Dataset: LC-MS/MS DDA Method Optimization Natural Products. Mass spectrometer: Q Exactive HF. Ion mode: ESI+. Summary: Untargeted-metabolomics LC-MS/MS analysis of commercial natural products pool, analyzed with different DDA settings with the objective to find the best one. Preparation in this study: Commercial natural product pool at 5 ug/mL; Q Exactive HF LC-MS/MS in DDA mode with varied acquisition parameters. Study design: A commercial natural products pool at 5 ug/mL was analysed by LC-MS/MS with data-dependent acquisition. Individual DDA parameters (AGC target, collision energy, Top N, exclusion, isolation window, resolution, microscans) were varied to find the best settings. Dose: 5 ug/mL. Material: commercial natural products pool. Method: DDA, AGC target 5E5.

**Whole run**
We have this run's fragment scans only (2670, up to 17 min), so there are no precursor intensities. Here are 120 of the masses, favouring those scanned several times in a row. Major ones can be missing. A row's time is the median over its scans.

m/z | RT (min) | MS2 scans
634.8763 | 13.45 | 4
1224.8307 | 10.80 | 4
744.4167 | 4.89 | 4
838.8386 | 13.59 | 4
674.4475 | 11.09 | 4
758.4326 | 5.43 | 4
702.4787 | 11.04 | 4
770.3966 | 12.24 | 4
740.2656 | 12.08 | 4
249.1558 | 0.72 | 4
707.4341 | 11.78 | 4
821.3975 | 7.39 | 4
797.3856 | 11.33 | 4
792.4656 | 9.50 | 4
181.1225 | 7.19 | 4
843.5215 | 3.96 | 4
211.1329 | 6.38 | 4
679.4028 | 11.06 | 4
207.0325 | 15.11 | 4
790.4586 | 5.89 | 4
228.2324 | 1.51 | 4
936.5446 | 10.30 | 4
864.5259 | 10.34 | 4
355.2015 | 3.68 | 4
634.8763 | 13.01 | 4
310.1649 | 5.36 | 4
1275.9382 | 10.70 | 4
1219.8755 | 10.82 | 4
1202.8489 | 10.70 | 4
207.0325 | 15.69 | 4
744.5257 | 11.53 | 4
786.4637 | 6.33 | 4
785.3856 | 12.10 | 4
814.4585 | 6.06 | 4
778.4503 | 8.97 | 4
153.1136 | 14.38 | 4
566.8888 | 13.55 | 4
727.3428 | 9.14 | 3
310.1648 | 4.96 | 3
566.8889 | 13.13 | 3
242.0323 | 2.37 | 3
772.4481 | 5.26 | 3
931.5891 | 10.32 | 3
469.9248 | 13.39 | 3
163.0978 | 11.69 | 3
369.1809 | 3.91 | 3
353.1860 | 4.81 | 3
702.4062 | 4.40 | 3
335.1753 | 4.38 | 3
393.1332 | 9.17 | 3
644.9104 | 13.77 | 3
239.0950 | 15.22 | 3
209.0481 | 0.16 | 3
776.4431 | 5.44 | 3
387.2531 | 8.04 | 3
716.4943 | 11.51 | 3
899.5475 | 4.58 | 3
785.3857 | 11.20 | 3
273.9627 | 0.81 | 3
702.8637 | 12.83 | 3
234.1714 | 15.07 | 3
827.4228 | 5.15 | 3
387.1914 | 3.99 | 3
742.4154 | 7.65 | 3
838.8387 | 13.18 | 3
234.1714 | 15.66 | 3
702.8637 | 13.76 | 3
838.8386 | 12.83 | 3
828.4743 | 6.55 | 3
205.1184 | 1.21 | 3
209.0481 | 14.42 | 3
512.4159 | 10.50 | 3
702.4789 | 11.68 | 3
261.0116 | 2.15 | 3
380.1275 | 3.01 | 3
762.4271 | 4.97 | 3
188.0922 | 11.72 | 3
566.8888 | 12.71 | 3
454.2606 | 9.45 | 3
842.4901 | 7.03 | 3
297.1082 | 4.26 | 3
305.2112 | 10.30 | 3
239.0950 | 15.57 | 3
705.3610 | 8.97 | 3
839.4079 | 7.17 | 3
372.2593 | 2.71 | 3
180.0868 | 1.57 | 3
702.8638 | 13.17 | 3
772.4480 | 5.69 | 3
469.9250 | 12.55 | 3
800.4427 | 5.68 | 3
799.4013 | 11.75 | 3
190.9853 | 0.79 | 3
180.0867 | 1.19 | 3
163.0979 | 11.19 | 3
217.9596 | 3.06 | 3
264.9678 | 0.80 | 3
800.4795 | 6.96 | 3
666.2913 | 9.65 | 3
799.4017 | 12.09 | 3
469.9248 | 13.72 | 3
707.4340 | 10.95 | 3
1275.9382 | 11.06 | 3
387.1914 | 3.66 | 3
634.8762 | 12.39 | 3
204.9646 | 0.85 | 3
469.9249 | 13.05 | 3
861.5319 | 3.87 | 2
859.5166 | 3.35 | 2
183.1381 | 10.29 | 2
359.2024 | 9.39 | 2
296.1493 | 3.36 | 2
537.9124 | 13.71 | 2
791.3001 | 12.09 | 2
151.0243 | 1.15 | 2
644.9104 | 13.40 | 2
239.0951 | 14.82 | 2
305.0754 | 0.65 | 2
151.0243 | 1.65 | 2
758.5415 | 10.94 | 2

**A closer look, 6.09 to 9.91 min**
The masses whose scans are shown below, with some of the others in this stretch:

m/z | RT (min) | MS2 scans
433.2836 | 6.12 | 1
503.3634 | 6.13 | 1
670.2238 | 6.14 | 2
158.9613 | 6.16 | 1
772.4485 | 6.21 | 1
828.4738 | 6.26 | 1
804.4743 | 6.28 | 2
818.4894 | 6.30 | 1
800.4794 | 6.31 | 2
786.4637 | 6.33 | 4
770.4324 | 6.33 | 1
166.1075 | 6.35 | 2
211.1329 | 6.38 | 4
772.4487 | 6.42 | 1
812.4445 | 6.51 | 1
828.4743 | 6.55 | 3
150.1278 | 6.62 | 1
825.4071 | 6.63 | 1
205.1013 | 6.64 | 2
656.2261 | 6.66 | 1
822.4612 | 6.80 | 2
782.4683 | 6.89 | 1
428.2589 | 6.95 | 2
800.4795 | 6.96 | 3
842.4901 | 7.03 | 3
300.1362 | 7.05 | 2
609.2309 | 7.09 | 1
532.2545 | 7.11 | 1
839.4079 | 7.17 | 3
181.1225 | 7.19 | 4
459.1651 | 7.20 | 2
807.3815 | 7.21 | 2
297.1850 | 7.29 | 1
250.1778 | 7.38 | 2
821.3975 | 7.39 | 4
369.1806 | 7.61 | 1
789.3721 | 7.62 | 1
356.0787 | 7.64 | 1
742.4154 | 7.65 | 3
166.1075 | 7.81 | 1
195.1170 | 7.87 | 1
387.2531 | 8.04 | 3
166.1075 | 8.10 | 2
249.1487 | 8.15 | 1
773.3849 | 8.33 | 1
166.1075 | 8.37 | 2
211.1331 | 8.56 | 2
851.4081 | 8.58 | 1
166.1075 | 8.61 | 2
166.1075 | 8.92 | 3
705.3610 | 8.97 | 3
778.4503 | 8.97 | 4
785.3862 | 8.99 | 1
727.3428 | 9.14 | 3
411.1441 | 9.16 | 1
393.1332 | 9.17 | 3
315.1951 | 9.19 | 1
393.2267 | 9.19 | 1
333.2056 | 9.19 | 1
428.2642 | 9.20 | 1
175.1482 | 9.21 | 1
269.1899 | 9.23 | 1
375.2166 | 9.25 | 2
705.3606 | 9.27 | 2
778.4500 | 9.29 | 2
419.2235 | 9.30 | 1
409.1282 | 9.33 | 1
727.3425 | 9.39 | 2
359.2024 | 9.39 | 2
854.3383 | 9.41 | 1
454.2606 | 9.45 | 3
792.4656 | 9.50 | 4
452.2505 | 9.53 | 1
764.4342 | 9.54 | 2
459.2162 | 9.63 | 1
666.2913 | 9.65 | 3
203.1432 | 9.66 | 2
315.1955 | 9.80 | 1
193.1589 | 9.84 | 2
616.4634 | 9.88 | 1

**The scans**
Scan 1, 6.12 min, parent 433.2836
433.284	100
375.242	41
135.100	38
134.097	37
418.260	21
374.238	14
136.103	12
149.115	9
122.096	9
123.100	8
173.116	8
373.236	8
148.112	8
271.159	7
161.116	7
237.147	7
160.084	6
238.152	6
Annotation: Low-mass fragments fit 148.112 C10H14N+, 134.097 C9H12N+. Formula: undetermined. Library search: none.

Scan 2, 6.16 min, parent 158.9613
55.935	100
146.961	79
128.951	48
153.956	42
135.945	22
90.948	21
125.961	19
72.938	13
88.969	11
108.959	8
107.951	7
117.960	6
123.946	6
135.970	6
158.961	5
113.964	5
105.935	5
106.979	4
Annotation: Reads as salt cluster ion.

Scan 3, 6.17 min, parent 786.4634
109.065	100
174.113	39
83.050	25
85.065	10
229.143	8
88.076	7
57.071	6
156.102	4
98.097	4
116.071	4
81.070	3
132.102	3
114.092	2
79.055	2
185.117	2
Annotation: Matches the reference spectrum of Turimycin H-5. Formula C40H67NO14, ion [M+H]+, structure COC1C(O)CC(=O)OC(C)CC=CC=CC(O)C(C)CC(CC=O)C1OC1OC(C)C(OC2CC(C)(O)C(OC(=O)CC(C)C)C(C)O2)C(N(C)C)C1O. (Organic oxygen compounds > Organooxygen compounds).
Peaks: 57.071: C4H9+; 79.055: C6H7+; 81.070: C6H9+; 83.050: C5H7O+; 85.065: C5H9O+; 88.076: C4H10NO+; 98.097: C6H12N+; 109.065: C7H9O+; 114.092: C6H12NO+; 116.071: C5H10NO2+; 132.102: C6H14NO2+; 156.102: C8H14NO2+; 174.113: C8H16NO3+; 185.117: C10H17O3+; 229.143: C12H21O4+

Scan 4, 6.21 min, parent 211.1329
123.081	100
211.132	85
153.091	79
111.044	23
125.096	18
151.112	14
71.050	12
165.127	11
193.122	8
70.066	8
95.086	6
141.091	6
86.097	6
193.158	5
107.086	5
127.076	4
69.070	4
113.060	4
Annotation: Composition C12H19O3+; not identified further.
Peaks: 69.070: C5H9+; 71.050: C4H7O+; 95.086: C7H11+; 107.086: C8H11+; 111.044: C6H7O2+; 113.060: C6H9O2+ (loss of C6H10O); 123.081: C8H11O+ (loss of C4H8O2); 125.096: C8H13O+ (loss of C4H6O2); 127.076: C7H11O2+ (loss of C5H8O); 141.091: C8H13O2+ (loss of C4H6O); 151.112: C10H15O+ (loss of C2H4O2); 153.091: C9H13O2+ (loss of C3H6O); 165.127: C11H17O+ (loss of CH2O2); 193.122: C12H17O2+ (loss of H2O); 211.132: C12H19O3+ (precursor)

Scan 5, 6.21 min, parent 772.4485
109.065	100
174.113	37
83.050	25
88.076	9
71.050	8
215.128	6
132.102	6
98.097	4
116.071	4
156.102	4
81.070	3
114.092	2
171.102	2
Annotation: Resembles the [M+H]+ spectrum of Turimycin H-5 (COC1C(O)CC(=O)OC(C)CC=CC=CC(O)C(C)CC(CC=O)C1OC1OC(C)C(OC2CC(C)(O)C(OC(=O)CC(C)C)C(C)O2)C(N(C)C)C1O, m/z 786.4634); the precursor differs by -CH2. Formula C39H65NO14, [M+H]+. Suggests one CH2 fewer (demethylated form or lower homolog).
Peaks: 71.050: C4H7O+; 81.070: C6H9+; 83.050: C5H7O+; 88.076: C4H10NO+; 98.097: C6H12N+; 109.065: C7H9O+; 114.092: C6H12NO+; 116.071: C5H10NO2+; 132.102: C6H14NO2+; 156.102: C8H14NO2+; 171.102: C9H15O3+; 174.113: C8H16NO3+; 215.128: C11H19O4+

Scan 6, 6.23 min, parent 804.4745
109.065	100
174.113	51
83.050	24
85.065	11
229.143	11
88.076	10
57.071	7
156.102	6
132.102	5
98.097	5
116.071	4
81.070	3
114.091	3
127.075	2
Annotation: Composition C40H70NO15+; not identified further.
Peaks: 57.071: C4H9+; 83.050: C5H7O+; 85.065: C5H9O+; 88.076: C4H10NO+; 98.097: C6H12N+; 109.065: C7H9O+; 116.071: C5H10NO2+; 132.102: C6H14NO2+; 156.102: C8H14NO2+; 174.113: C8H16NO3+; 229.143: C12H21O4+

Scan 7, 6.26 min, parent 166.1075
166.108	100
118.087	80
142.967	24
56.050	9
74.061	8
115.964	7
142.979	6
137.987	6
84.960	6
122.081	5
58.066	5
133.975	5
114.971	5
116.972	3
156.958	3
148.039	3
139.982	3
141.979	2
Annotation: Composition C6H16NO4+; not identified further.
Chance of each structure for C6H15NO4 [M+H]+: 48% 2-hydroxy-N,N-bis(2-hydroxyethyl)ethanamine oxide, [O-][N+](CCO)(CCO)CCO; 52% none of these
Peaks: 56.050: C3H6N+; 58.066: C3H8N+; 74.061: C3H8NO+ (loss of C3H8O3); 118.087: C5H12NO2+ (loss of CH4O2); 122.081: C4H12NO3+ (loss of C2H4O); 166.108: C6H16NO4+ (precursor)

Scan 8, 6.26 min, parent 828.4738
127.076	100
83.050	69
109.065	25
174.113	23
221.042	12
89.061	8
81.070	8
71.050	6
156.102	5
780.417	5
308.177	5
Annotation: Putatively josamycin (C42H69NO15, [M+H]+): COC1C(OC(C)=O)CC(=O)OC(C)CC=CC=CC(O)C(C)CC(CC=O)C1OC1OC(C)C(OC2CC(C)(O)C(OC(=O)CC(C)C)C(C)O2)C(N(C)C)C1O. Compound class: Organic oxygen compounds / Organooxygen compounds.
Peaks: 71.050: C4H7O+; 81.070: C6H9+; 83.050: C5H7O+; 109.065: C7H9O+; 127.076: C7H11O2+; 156.102: C8H14NO2+; 174.113: C8H16NO3+

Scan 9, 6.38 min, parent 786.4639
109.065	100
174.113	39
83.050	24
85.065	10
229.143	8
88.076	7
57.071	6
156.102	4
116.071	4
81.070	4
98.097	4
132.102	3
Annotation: Turimycin H-5, C40H67NO14, [M+H]+, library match (level 2). SMILES COC1C(O)CC(=O)OC(C)CC=CC=CC(O)C(C)CC(CC=O)C1OC1OC(C)C(OC2CC(C)(O)C(OC(=O)CC(C)C)C(C)O2)C(N(C)C)C1O. Compound class: Organic oxygen compounds / Organooxygen compounds.
Peaks: 57.071: C4H9+; 81.070: C6H9+; 83.050: C5H7O+; 85.065: C5H9O+; 88.076: C4H10NO+; 98.097: C6H12N+; 109.065: C7H9O+; 116.071: C5H10NO2+; 132.102: C6H14NO2+; 156.102: C8H14NO2+; 174.113: C8H16NO3+; 229.143: C12H21O4+

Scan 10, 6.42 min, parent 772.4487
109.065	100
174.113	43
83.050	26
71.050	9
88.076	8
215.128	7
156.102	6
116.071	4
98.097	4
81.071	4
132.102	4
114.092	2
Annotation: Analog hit: Turimycin H-5 | COC1C(O)CC(=O)OC(C)CC=CC=CC(O)C(C)CC(CC=O)C1OC1OC(C)C(OC2CC(C)(O)C(OC(=O)CC(C)C)C(C)O2)C(N(C)C)C1O | [M+H]+ | delta -14.0157 | -CH2. Ion C39H66NO14+, neutral C39H65NO14. Likely change: one CH2 fewer (demethylated form or lower homolog).
Peaks: 71.050: C4H7O+; 81.071: C6H9+; 83.050: C5H7O+; 88.076: C4H10NO+; 98.097: C6H12N+; 109.065: C7H9O+; 114.092: C6H12NO+; 116.071: C5H10NO2+; 132.102: C6H14NO2+; 156.102: C8H14NO2+; 174.113: C8H16NO3+; 215.128: C11H19O4+

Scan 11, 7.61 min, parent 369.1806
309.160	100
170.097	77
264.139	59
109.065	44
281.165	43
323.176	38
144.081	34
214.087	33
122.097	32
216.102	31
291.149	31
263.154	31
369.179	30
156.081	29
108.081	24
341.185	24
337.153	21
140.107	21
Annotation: Likely formula C21H24N2O4 ([M+H]+, ion C21H25N2O4+).
Chance of each structure for C21H24N2O4 [M+H]+: 11% COC(=O)C12CCC34CCCN(C=O)C3C1(CC(=O)C4)c1ccccc1N2; 89% none of these
Peaks: 108.081: C7H10N+; 109.065: C7H9O+; 122.097: C8H12N+; 140.107: C8H14NO+; 144.081: C10H10N+; 156.081: C11H10N+; 170.097: C12H12N+; 214.087: C13H12NO2+; 216.102: C13H14NO2+; 263.154: C18H19N2+; 264.139: C18H18NO+; 281.165: C18H21N2O+ (loss of C3H4O3); 291.149: C19H19N2O+ (loss of C2H6O3); 309.160: C19H21N2O2+ (loss of C2H4O2); 323.176: C20H23N2O2+ (loss of CH2O2); 369.179: C21H25N2O4+ (precursor)

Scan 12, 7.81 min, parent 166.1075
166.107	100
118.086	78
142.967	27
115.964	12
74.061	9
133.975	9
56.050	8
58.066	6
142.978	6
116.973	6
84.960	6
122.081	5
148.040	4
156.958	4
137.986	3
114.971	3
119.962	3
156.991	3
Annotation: Composition C6H16NO4+; not identified further.
Chance of each structure for C6H15NO4 [M+H]+: 48% 2-hydroxy-N,N-bis(2-hydroxyethyl)ethanamine oxide, [O-][N+](CCO)(CCO)CCO; 52% none of these
Peaks: 56.050: C3H6N+; 58.066: C3H8N+; 74.061: C3H8NO+ (loss of C3H8O3); 118.086: C5H12NO2+ (loss of CH4O2); 122.081: C4H12NO3+ (loss of C2H4O); 166.107: C6H16NO4+ (precursor)

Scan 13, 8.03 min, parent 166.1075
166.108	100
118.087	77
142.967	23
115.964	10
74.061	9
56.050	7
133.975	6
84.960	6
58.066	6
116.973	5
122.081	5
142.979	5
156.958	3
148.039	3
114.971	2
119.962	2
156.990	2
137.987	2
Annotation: Composition C6H16NO4+; not identified further.
Chance of each structure for C6H15NO4 [M+H]+: 48% 2-hydroxy-N,N-bis(2-hydroxyethyl)ethanamine oxide, [O-][N+](CCO)(CCO)CCO; 52% none of these
Peaks: 56.050: C3H6N+; 58.066: C3H8N+; 74.061: C3H8NO+ (loss of C3H8O3); 118.087: C5H12NO2+ (loss of CH4O2); 122.081: C4H12NO3+ (loss of C2H4O); 166.108: C6H16NO4+ (precursor)

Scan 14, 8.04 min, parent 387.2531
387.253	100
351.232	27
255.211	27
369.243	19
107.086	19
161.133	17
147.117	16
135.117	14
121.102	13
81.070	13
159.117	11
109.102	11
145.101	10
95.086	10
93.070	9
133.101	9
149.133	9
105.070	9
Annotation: Neutral formula C24H34O4 ([M+H]+); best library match Bufalin, SMILES CC12CCC(O)CC1CCC1C2CCC2(C)C(c3ccc(=O)oc3)CCC12O. Compound class: Lipids and lipid-like molecules / Steroids and steroid derivatives.
Peaks: 81.070: C6H9+; 93.070: C7H9+; 95.086: C7H11+; 105.070: C8H9+; 107.086: C8H11+; 109.102: C8H13+; 121.102: C9H13+; 133.101: C10H13+; 135.117: C10H15+; 145.101: C11H13+; 147.117: C11H15+; 149.133: C11H17+; 159.117: C12H15+; 161.133: C12H17+; 255.211: C19H27+; 351.232: C24H31O2+ (loss of 2 H2O); 369.243: C24H33O3+ (loss of H2O); 387.253: C24H35O4+ (precursor)

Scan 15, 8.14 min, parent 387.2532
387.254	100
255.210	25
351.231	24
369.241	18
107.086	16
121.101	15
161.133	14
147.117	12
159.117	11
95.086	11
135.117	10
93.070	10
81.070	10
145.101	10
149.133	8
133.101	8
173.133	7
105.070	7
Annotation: Neutral formula C24H34O4 ([M+H]+); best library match Bufalin, SMILES o1cc(C2CCC3(O)C4CCC5CC(O)CCC5(C)C4CCC23C)ccc1=O. Compound class: Lipids and lipid-like molecules > Steroids and steroid derivatives.
Peaks: 81.070: C6H9+; 93.070: C7H9+; 95.086: C7H11+; 105.070: C8H9+; 107.086: C8H11+; 121.101: C9H13+; 133.101: C10H13+; 135.117: C10H15+; 145.101: C11H13+; 147.117: C11H15+; 149.133: C11H17+; 159.117: C12H15+; 161.133: C12H17+; 173.133: C13H17+; 255.210: C19H27+; 387.254: C24H35O4+ (precursor)

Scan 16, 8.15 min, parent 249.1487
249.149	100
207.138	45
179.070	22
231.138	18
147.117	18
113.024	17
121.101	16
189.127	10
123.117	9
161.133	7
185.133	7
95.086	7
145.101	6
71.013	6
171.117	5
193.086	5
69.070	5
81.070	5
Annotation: Composition C15H21O3+; not identified further.
Peaks: 69.070: C5H9+; 71.013: C3H3O2+; 81.070: C6H9+; 95.086: C7H11+; 113.024: C5H5O3+; 121.101: C9H13+; 123.117: C9H15+; 145.101: C11H13+; 147.117: C11H15+; 161.133: C12H17+ (loss of C3H4O3); 171.117: C13H15+ (loss of C2H6O3); 179.070: C10H11O3+ (loss of C5H10); 185.133: C14H17+ (loss of CH2O2 + H2O); 189.127: C13H17O+ (loss of C2H4O2); 193.086: C11H13O3+ (loss of C4H8); 207.138: C13H19O2+ (loss of C2H2O); 231.138: C15H19O2+ (loss of H2O); 249.149: C15H21O3+ (precursor)

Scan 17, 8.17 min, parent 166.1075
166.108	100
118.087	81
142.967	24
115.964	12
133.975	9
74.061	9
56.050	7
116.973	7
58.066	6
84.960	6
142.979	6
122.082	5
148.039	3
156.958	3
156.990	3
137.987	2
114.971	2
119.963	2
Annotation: Composition C6H16NO4+; not identified further.
Chance of each structure for C6H15NO4 [M+H]+: 48% 2-hydroxy-N,N-bis(2-hydroxyethyl)ethanamine oxide, [O-][N+](CCO)(CCO)CCO; 52% none of these
Peaks: 56.050: C3H6N+; 58.066: C3H8N+; 74.061: C3H8NO+ (loss of C3H8O3); 118.087: C5H12NO2+ (loss of CH4O2); 122.082: C4H12NO3+ (loss of C2H4O); 166.108: C6H16NO4+ (precursor)

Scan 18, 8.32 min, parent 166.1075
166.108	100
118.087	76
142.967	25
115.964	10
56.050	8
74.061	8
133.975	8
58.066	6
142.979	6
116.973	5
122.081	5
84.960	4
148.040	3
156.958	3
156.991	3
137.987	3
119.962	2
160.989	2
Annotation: Composition C6H16NO4+; not identified further.
Chance of each structure for C6H15NO4 [M+H]+: 48% 2-hydroxy-N,N-bis(2-hydroxyethyl)ethanamine oxide, [O-][N+](CCO)(CCO)CCO; 52% none of these
Peaks: 56.050: C3H6N+; 58.066: C3H8N+; 74.061: C3H8NO+ (loss of C3H8O3); 118.087: C5H12NO2+ (loss of CH4O2); 122.081: C4H12NO3+ (loss of C2H4O); 166.108: C6H16NO4+ (precursor)

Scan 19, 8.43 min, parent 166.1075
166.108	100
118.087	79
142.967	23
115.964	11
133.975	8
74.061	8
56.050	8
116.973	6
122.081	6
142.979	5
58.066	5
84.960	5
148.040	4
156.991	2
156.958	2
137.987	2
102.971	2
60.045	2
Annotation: Composition C6H16NO4+; not identified further.
Chance of each structure for C6H15NO4 [M+H]+: 48% 2-hydroxy-N,N-bis(2-hydroxyethyl)ethanamine oxide, [O-][N+](CCO)(CCO)CCO; 52% none of these
Peaks: 56.050: C3H6N+; 58.066: C3H8N+; 74.061: C3H8NO+ (loss of C3H8O3); 118.087: C5H12NO2+ (loss of CH4O2); 122.081: C4H12NO3+ (loss of C2H4O); 166.108: C6H16NO4+ (precursor)

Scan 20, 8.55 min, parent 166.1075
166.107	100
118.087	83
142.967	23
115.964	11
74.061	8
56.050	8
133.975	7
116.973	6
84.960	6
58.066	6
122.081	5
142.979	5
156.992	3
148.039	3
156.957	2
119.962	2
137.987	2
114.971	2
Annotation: Composition C6H16NO4+; not identified further.
Chance of each structure for C6H15NO4 [M+H]+: 48% 2-hydroxy-N,N-bis(2-hydroxyethyl)ethanamine oxide, [O-][N+](CCO)(CCO)CCO; 52% none of these
Peaks: 56.050: C3H6N+; 58.066: C3H8N+; 74.061: C3H8NO+ (loss of C3H8O3); 118.087: C5H12NO2+ (loss of CH4O2); 122.081: C4H12NO3+ (loss of C2H4O); 166.107: C6H16NO4+ (precursor)

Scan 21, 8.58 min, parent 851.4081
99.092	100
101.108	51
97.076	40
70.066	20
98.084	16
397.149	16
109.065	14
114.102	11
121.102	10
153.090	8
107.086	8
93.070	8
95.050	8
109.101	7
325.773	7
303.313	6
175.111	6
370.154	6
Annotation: Low-mass fragments fit 121.102 C9H13+, 109.101 C8H13+, 109.065 C7H9O+, 107.086 C8H11+, 101.108 C5H13N2+, 99.092 C5H11N2+, 97.076 C5H9N2+, 93.070 C7H9+, 70.066 C4H8N+. Formula: undetermined. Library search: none.

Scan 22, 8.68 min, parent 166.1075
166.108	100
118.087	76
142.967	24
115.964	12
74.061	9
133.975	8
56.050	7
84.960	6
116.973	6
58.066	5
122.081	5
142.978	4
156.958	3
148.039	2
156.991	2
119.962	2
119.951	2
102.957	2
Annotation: Composition C6H16NO4+; not identified further.
Chance of each structure for C6H15NO4 [M+H]+: 48% 2-hydroxy-N,N-bis(2-hydroxyethyl)ethanamine oxide, [O-][N+](CCO)(CCO)CCO; 52% none of these
Peaks: 56.050: C3H6N+; 58.066: C3H8N+; 74.061: C3H8NO+ (loss of C3H8O3); 118.087: C5H12NO2+ (loss of CH4O2); 122.081: C4H12NO3+ (loss of C2H4O); 166.108: C6H16NO4+ (precursor)

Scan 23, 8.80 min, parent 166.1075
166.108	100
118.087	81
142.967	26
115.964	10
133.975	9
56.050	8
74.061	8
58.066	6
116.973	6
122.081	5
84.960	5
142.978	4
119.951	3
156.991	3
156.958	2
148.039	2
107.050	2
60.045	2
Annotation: Composition C6H16NO4+; not identified further.
Chance of each structure for C6H15NO4 [M+H]+: 48% 2-hydroxy-N,N-bis(2-hydroxyethyl)ethanamine oxide, [O-][N+](CCO)(CCO)CCO; 52% none of these
Peaks: 56.050: C3H6N+; 58.066: C3H8N+; 74.061: C3H8NO+ (loss of C3H8O3); 118.087: C5H12NO2+ (loss of CH4O2); 122.081: C4H12NO3+ (loss of C2H4O); 166.108: C6H16NO4+ (precursor)

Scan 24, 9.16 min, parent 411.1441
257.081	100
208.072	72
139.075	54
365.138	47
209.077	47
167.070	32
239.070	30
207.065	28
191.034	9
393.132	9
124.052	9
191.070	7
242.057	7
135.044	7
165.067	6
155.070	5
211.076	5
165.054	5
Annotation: Likely formula C23H22O7 ([M+H]+, ion C23H23O7+).
Chance of each structure for C23H22O7 [M+H]+: 28% Tephrosin, COc1cc2c(cc1OC)C1(O)C(=O)c3ccc4c(c3OC1CO2)C=CC(C)(C)O4; 12% alpha-Toxicarol, COc1cc2c(cc1OC)C1C(=O)c3c(O)cc4c(c3OC1CO2)C=CC(C)(C)O4; 9% [IIN-based: Match], C=C(C)C1Cc2c(ccc3c2OC2COc4cc(OC)c(OC)cc4C2(O)C3=O)O1; 8% COc1cc2c(cc1OC)C1C(=O)c3ccc4c(c3OC1C(O)O2)C=CC(C)(C)O4; 7% Sarcolobine, COc1cc2c(cc1OC)C1(O)C(=O)c3ccc4c(c3OC1CO2)C1C(O4)C1(C)C; 36% none of these
Peaks: 135.044: C8H7O2+; 139.075: C8H11O2+; 155.070: C8H11O3+; 167.070: C9H11O3+; 191.034: C10H7O4+; 191.070: C11H11O3+; 207.065: C11H11O4+; 211.076: C14H11O2+; 239.070: C15H11O3+; 257.081: C15H13O4+; 365.138: C22H21O5+ (loss of CH2O2)

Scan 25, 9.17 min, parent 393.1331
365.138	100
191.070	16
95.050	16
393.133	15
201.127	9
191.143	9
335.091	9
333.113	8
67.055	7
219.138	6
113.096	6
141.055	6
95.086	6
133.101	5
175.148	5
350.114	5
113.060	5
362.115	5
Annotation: Appears at about the same time as scan 24, and the two masses fit one molecule, C23H22O7, as [M+H]+ there and [M+H-H2O]+ here. So this ion is probably C23H21O6+.
Peaks: 67.055: C5H7+; 95.050: C6H7O+; 95.086: C7H11+; 113.060: C6H9O2+; 113.096: C7H13O+; 133.101: C10H13+; 141.055: C7H9O3+; 191.070: C11H11O3+; 333.113: C21H17O4+ (loss of C2H4O2); 365.138: C22H21O5+ (loss of CO); 393.133: C23H21O6+ (precursor)

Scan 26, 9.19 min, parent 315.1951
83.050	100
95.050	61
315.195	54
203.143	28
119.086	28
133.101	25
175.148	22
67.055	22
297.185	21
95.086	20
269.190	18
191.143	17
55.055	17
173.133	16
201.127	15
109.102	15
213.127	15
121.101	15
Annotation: Composition C20H27O3+; not identified further.
Peaks: 55.055: C4H7+; 67.055: C5H7+; 83.050: C5H7O+; 95.050: C6H7O+; 95.086: C7H11+; 109.102: C8H13+; 119.086: C9H11+; 121.101: C9H13+; 133.101: C10H13+; 173.133: C13H17+; 175.148: C13H19+; 191.143: C13H19O+; 201.127: C14H17O+; 203.143: C14H19O+; 213.127: C15H17O+; 269.190: C19H25O+ (loss of CH2O2); 297.185: C20H25O2+ (loss of H2O); 315.195: C20H27O3+ (precursor)

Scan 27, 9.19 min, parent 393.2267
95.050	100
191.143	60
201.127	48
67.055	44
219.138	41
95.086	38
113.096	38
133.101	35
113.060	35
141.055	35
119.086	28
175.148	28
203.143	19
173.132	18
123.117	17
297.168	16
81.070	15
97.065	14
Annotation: [M+H-H2O]+, C22H34O7, C1CC(C)(C)C2C(O)C(OC(C)=O)C3(C)OC(C)(C=C)CC(=O)C3(O)C2(C)C1O, Forskolin [level 2]. Belongs to Prenol lipids.
Peaks: 67.055: C5H7+; 81.070: C6H9+; 95.050: C6H7O+; 95.086: C7H11+; 97.065: C6H9O+; 113.060: C6H9O2+; 113.096: C7H13O+; 119.086: C9H11+; 123.117: C9H15+; 133.101: C10H13+; 141.055: C7H9O3+; 173.132: C13H17+; 175.148: C13H19+; 191.143: C13H19O+; 201.127: C14H17O+; 203.143: C14H19O+; 219.138: C14H19O2+

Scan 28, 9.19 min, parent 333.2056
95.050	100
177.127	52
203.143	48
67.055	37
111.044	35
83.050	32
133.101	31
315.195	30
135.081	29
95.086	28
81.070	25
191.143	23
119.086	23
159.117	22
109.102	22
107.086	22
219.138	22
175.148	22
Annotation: Composition C20H29O4+; not identified further.
Peaks: 67.055: C5H7+; 81.070: C6H9+; 83.050: C5H7O+; 95.050: C6H7O+; 95.086: C7H11+; 107.086: C8H11+; 109.102: C8H13+; 111.044: C6H7O2+; 119.086: C9H11+; 133.101: C10H13+; 135.081: C9H11O+; 159.117: C12H15+; 175.148: C13H19+; 177.127: C12H17O+; 191.143: C13H19O+; 203.143: C14H19O+; 219.138: C14H19O2+; 315.195: C20H27O3+ (loss of H2O)

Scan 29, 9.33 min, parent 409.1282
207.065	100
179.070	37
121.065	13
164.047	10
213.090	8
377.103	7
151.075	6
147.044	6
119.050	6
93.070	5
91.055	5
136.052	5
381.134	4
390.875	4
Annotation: Likely formula C23H20O7 ([M+H]+, ion C23H21O7+). This scan alone may not settle the call.
Chance of each structure for C23H20O7 [M+H]+: 8% COc1cc2c(cc1OC)Oc1c(oc3c4c(ccc3c1=O)OC(C)(C)C=C4)CO2; 3% C=C(C)C1Cc2c(ccc3c(=O)c4c(oc23)COc2cc(OC)c(OC)cc2O4)O1; 3% COC1=CC(=O)C2(C=C1OC)OCC1Oc3c(ccc4c3C#CC(C)(C)O4)C(=O)C12 (in silico); 86% none of these
Peaks: 91.055: C7H7+; 93.070: C7H9+; 119.050: C8H7O+; 121.065: C8H9O+; 147.044: C9H7O2+; 151.075: C9H11O2+; 164.047: C9H8O3+•; 179.070: C10H11O3+; 207.065: C11H11O4+; 377.103: C22H17O6+ (loss of CH4O); 381.134: C22H21O6+ (loss of CO)

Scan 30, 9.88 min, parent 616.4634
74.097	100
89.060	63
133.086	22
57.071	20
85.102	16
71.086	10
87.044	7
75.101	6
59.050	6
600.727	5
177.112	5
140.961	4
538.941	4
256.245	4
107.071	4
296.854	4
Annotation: Tentative composition C30H66NO11+. Class: Organooxygen compounds.
Peaks: 57.071: C4H9+; 59.050: C3H7O+; 71.086: C5H11+; 85.102: C6H13+; 87.044: C4H7O2+; 89.060: C4H9O2+; 133.086: C6H13O3+; 177.112: C8H17O4+

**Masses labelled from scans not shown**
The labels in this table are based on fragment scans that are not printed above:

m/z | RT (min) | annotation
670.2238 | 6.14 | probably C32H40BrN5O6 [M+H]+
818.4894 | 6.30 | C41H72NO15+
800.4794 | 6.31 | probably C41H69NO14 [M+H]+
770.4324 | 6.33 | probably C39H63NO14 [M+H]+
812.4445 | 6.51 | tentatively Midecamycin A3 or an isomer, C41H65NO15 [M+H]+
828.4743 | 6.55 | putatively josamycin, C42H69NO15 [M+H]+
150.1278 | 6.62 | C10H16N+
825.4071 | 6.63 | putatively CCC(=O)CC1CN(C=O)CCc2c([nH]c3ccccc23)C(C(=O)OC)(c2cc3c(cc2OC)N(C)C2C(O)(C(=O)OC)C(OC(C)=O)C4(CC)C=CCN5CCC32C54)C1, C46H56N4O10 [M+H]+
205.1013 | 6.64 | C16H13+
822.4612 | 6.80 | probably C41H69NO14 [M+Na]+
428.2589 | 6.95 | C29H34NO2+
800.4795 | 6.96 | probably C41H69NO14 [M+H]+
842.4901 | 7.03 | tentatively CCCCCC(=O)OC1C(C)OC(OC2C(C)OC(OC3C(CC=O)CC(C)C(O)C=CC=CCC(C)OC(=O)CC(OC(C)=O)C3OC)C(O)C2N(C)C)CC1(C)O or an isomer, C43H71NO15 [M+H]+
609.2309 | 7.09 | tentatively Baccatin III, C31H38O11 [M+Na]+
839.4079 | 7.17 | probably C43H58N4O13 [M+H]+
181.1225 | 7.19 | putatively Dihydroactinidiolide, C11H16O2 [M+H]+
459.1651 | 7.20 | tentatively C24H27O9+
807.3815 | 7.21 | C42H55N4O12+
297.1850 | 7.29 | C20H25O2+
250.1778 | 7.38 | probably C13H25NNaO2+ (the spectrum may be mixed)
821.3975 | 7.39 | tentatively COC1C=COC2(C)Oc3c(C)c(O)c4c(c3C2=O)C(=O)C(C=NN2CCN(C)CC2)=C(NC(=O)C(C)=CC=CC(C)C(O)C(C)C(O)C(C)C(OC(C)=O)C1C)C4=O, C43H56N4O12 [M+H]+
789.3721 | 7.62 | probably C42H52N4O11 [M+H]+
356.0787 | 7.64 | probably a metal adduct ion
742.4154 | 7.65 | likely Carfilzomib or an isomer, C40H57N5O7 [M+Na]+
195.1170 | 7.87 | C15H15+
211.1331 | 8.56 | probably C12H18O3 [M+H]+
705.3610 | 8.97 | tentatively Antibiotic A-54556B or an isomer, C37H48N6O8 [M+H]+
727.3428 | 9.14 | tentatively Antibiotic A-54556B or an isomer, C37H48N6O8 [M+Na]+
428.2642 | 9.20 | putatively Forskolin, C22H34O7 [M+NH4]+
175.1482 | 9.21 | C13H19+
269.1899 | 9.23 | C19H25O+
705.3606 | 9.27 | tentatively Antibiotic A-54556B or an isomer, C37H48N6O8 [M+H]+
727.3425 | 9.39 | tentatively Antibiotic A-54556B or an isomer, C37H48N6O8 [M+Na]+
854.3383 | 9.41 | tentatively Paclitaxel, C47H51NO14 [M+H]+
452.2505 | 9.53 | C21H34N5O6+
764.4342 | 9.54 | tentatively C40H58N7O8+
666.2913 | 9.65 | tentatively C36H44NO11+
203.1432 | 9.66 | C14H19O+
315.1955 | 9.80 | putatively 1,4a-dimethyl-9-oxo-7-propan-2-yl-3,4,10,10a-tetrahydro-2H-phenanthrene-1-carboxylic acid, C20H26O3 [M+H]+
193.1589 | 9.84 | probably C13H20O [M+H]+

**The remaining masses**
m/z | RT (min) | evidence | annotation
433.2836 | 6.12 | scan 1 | unknown
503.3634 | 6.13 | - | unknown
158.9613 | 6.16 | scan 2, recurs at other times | probably a salt cluster ion (perhaps background, or a peak's tail)
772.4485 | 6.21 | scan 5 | probably C39H65NO14 [M+H]+
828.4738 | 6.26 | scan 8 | putatively josamycin, C42H69NO15 [M+H]+
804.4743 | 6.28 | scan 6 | C40H70NO15+
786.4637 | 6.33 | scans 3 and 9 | putatively Turimycin H-5, C40H67NO14 [M+H]+
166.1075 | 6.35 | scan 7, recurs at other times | C6H16NO4+ (perhaps background, or a peak's tail)
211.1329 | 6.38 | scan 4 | C12H19O3+
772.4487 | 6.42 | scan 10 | probably C39H65NO14 [M+H]+
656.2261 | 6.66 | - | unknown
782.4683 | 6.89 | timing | probably [M+H-H2O]+ of the molecule that gives 800.4795 (C41H69NO14)
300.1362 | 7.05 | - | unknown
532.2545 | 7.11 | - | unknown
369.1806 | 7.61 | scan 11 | probably C21H24N2O4 [M+H]+
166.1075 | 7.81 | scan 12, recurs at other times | C6H16NO4+ (perhaps background, or a peak's tail)
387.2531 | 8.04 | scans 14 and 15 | putatively Bufalin, C24H34O4 [M+H]+
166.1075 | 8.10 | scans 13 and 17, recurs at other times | C6H16NO4+ (perhaps background, or a peak's tail)
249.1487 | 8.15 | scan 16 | C15H21O3+
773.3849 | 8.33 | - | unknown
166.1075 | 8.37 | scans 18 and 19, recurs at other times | C6H16NO4+ (perhaps background, or a peak's tail)
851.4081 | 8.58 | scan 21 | unknown
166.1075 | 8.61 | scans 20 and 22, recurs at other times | C6H16NO4+ (perhaps background, or a peak's tail)
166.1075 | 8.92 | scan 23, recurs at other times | C6H16NO4+ (perhaps background, or a peak's tail)
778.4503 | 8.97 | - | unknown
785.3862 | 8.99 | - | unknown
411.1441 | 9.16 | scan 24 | probably C23H22O7 [M+H]+
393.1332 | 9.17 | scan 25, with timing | probably [M+H-H2O]+ of the molecule that gives 411.1441 (C23H22O7)
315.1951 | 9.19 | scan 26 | C20H27O3+
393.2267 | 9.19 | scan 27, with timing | probably [M+H-H2O]+ of the molecule that gives 428.2642 (putatively Forskolin)
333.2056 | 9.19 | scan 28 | C20H29O4+
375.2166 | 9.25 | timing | probably [M+H-2H2O]+ of the molecule that gives 428.2642 (putatively Forskolin)
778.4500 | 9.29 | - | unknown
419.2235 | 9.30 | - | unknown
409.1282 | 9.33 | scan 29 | probably C23H20O7 [M+H]+
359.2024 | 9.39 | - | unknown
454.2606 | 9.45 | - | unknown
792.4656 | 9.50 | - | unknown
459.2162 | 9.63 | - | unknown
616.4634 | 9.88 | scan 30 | tentatively C30H66NO11+

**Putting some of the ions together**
- At 6.96 min, 2 masses probably come from one molecule, C41H69NO14: 800.4795 [M+H]+ and 782.4683 [M+H-H2O]+.
- At 9.16 min, 2 masses probably come from one molecule, C23H22O7: 411.1441 [M+H]+ and 393.1332 [M+H-H2O]+.
- At 9.20 min, 3 masses probably come from one molecule, putatively Forskolin (C22H34O7): 428.2642 [M+NH4]+, 393.2267 [M+H-H2O]+ and 375.2166 [M+H-2H2O]+.